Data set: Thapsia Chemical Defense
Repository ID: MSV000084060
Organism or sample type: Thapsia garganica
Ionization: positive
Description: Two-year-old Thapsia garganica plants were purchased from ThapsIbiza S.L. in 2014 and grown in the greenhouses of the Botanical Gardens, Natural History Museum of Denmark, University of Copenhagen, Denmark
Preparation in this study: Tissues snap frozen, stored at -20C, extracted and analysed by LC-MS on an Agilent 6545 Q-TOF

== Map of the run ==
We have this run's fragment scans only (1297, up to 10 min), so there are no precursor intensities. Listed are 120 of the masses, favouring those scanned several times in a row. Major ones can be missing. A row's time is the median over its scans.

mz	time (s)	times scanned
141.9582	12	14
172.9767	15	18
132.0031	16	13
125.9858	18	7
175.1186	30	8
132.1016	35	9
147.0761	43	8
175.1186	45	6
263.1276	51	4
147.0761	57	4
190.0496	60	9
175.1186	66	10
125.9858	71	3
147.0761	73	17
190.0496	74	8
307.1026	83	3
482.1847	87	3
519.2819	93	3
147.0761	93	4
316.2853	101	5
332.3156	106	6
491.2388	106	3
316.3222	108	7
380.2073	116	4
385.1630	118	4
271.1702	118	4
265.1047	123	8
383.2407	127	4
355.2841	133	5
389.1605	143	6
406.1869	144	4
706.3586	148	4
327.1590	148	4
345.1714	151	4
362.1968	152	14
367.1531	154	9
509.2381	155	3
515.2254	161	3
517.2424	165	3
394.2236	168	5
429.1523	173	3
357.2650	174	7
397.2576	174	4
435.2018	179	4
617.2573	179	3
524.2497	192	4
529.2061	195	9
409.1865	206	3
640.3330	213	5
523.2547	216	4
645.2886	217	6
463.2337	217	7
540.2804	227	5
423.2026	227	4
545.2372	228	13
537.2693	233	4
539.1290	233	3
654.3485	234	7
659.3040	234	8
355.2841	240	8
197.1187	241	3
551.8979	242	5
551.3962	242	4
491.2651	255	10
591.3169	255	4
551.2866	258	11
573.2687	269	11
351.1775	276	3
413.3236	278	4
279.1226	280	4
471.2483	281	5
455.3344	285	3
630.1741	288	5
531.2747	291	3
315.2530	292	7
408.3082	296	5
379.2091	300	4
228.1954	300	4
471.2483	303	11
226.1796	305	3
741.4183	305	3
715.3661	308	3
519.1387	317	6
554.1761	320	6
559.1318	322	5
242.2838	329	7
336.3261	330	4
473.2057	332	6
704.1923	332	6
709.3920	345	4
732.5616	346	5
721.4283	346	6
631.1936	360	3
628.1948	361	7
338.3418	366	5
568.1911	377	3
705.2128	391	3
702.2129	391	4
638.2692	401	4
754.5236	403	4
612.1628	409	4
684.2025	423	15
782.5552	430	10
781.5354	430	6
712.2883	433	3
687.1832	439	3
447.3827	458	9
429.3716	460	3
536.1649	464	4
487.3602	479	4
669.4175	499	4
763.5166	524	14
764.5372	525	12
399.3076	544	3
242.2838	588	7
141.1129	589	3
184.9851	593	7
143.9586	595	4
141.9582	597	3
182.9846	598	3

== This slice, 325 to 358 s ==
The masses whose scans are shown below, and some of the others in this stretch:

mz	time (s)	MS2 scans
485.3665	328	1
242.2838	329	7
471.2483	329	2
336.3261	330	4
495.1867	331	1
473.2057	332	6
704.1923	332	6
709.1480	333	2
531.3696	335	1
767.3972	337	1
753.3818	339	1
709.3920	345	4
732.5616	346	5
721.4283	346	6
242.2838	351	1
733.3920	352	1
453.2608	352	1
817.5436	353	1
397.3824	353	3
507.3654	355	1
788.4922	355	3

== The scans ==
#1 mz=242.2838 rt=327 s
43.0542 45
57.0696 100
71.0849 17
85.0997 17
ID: Ion formula C16H36N+; adduct and structure open. Class: Organonitrogen compounds.
Annotated peaks: 71.0849 C5H11+; 57.0696 C4H9+; 43.0542 C3H7+

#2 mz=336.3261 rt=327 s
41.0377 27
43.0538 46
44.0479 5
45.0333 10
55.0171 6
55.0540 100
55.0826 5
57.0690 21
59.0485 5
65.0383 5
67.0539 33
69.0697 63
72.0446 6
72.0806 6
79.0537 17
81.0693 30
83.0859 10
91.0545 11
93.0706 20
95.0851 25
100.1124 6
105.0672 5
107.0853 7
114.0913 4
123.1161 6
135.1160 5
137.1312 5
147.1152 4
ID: Ion formula C22H42NO+; adduct and structure open.
Annotated peaks: 135.1160 C10H15+; 123.1161 C9H15+; 114.0913 C6H12NO+; 107.0853 C8H11+; 100.1124 C6H14N+; 95.0851 C7H11+; 93.0706 C7H9+; 91.0545 C7H7+; 83.0859 C6H11+; 81.0693 C6H9+; 79.0537 C6H7+; 72.0806 C4H10N+; 72.0446 C3H6NO+; 69.0697 C5H9+; 67.0539 C5H7+; 65.0383 C5H5+; 59.0485 C3H7O+; 57.0690 C4H9+; 55.0540 C4H7+; 55.0171 C3H3O+; 45.0333 C2H5O+; 43.0538 C3H7+; 41.0377 C3H5+

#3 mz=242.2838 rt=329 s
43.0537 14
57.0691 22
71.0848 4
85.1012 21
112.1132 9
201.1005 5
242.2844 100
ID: Ion formula C16H36N+; adduct and structure open. Class: Organonitrogen compounds.
Annotated peaks: 242.2844 precursor; 85.1012 C6H13+; 71.0848 C5H11+; 57.0691 C4H9+; 43.0537 C3H7+

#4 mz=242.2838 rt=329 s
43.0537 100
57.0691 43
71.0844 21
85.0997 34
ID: Ion formula C16H36N+; adduct and structure open. Class: Organonitrogen compounds.
Annotated peaks: 71.0844 C5H11+; 57.0691 C4H9+; 43.0537 C3H7+

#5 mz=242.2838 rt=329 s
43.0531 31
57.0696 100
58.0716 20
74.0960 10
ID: Ion formula C16H36N+; adduct and structure open. Class: Organonitrogen compounds.
Annotated peaks: 74.0960 C4H12N+; 57.0696 C4H9+; 43.0531 C3H7+

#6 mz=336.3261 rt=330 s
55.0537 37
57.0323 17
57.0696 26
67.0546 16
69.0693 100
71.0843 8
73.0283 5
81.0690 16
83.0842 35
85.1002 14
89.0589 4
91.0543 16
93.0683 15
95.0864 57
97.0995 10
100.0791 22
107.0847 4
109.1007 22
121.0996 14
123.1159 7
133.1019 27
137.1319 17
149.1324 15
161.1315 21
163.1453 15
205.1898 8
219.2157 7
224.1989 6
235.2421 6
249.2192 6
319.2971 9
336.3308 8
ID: Ion formula C22H42NO+; adduct and structure open.
Annotated peaks: 319.2971 C22H39O+ loss of NH3; 235.2421 C17H31+; 161.1315 C12H17+; 149.1324 C11H17+; 137.1319 C10H17+; 133.1019 C10H13+; 123.1159 C9H15+; 109.1007 C8H13+; 107.0847 C8H11+; 91.0543 C7H7+; 85.1002 C6H13+; 81.0690 C6H9+; 69.0693 C5H9+; 67.0546 C5H7+; 57.0696 C4H9+; 55.0537 C4H7+

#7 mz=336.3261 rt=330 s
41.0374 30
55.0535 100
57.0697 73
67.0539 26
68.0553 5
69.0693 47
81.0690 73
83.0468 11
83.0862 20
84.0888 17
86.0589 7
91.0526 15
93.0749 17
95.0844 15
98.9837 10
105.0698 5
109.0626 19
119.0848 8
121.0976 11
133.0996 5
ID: Ion formula C22H42NO+; adduct and structure open.
Annotated peaks: 119.0848 C9H11+; 105.0698 C8H9+; 95.0844 C7H11+; 86.0589 C4H8NO+; 83.0862 C6H11+; 81.0690 C6H9+; 69.0693 C5H9+; 67.0539 C5H7+; 57.0697 C4H9+; 55.0535 C4H7+

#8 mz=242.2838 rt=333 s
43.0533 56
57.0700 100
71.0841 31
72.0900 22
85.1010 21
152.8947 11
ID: Ion formula C16H36N+; adduct and structure open. Class: Organonitrogen compounds.
Annotated peaks: 85.1010 C6H13+; 57.0700 C4H9+; 43.0533 C3H7+

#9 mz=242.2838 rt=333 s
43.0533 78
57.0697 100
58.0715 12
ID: Ion formula C16H36N+; adduct and structure open. Class: Organonitrogen compounds.
Annotated peaks: 57.0697 C4H9+; 43.0533 C3H7+

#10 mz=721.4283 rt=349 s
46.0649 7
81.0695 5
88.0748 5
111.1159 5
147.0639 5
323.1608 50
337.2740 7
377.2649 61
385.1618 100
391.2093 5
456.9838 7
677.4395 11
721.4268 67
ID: Neutral losses: CO2 to 677.4395. By mass alone: 111.1159 C8H15+, 88.0748 C4H10NO+, 46.0649 C2H8N+. Formula candidates: C38H61N2O11+ 0.16.

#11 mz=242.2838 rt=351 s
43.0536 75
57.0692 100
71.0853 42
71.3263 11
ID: Ion formula C16H36N+; adduct and structure open. Class: Organonitrogen compounds.
Annotated peaks: 71.0853 C5H11+; 57.0692 C4H9+; 43.0536 C3H7+

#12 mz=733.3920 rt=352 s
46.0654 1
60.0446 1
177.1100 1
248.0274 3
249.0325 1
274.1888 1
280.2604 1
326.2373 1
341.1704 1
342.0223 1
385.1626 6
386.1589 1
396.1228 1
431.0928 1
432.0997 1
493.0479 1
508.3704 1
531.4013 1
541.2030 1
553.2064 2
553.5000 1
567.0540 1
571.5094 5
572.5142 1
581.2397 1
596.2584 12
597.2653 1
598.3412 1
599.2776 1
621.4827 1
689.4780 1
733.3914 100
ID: By mass alone: 60.0446 C2H6NO+, 46.0654 C2H8N+.

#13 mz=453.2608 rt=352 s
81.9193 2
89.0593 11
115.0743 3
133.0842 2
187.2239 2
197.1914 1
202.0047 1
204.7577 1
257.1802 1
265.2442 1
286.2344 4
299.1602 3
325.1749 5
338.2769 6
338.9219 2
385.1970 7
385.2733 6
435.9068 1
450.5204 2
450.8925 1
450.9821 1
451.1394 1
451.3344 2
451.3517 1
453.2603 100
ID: Neutral losses: C5H8 to 385.1970. By mass alone: 89.0593 C4H9O2+.

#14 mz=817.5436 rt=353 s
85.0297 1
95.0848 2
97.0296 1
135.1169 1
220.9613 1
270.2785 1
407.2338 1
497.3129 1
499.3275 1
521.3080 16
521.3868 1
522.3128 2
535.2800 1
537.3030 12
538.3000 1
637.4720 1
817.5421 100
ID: Tentative composition C45H78NaO11+.
Annotated peaks: 817.5421 precursor; 499.3275 C27H47O8+; 135.1169 C10H15+; 95.0848 C7H11+

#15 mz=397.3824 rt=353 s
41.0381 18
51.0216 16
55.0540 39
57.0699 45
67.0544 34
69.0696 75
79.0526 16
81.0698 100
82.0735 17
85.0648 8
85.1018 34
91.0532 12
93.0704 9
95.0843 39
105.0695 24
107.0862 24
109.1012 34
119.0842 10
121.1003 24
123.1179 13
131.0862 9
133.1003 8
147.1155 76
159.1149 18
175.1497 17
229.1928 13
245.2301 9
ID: Tentative composition C29H49+.
Chance of each structure: CC=C(C)C1CCC2C3CCC4CC(C)(CCC)CCC4(C4CC4)C3CCC12C as [M+H]+, p=6%; 31-Norlanostenol, CC(C)CCCC(C)C1CCC2(C)C3=C(CCC12C)C1(C)CCC(O)C(C)C1CC3 as [M+H-H2O]+, p=5%; other, p=89%
Annotated peaks: 133.1003 C10H13+; 131.0862 C10H11+; 121.1003 C9H13+; 109.1012 C8H13+; 107.0862 C8H11+; 105.0695 C8H9+; 93.0704 C7H9+; 91.0532 C7H7+; 85.1018 C6H13+; 81.0698 C6H9+; 69.0696 C5H9+; 67.0544 C5H7+; 57.0699 C4H9+; 55.0540 C4H7+; 41.0381 C3H5+

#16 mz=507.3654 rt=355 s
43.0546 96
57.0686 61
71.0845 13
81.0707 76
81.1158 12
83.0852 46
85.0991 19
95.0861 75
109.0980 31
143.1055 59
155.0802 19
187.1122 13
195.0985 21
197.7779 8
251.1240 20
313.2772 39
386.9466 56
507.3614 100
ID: Tentative composition C28H52NaO6+.
Annotated peaks: 507.3614 precursor; 251.1240 C12H20NaO4+; 195.0985 C9H16NaO3+; 187.1122 C13H15O+; 143.1055 C8H15O2+; 95.0861 C7H11+; 83.0852 C6H11+; 81.0707 C6H9+; 71.0845 C5H11+; 43.0546 C3H7+

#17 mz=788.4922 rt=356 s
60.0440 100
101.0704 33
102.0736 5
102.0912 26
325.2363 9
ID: By mass alone: 101.0704 C4H9N2O+, 60.0440 C2H6NO+.

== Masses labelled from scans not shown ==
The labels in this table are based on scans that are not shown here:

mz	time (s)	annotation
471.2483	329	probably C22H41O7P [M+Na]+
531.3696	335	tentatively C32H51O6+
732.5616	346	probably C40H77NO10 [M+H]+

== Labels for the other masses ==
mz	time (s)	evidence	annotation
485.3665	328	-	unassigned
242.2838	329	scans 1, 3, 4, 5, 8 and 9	C16H36N+
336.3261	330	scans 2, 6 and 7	C22H42NO+
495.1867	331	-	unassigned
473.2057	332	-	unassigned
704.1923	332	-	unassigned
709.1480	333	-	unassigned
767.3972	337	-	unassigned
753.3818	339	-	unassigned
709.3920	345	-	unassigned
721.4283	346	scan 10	unassigned
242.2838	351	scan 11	C16H36N+
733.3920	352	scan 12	unassigned
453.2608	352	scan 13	unassigned
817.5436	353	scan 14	tentatively C45H78NaO11+
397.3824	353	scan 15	tentatively C29H49+
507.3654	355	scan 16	tentatively C28H52NaO6+
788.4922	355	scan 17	unassigned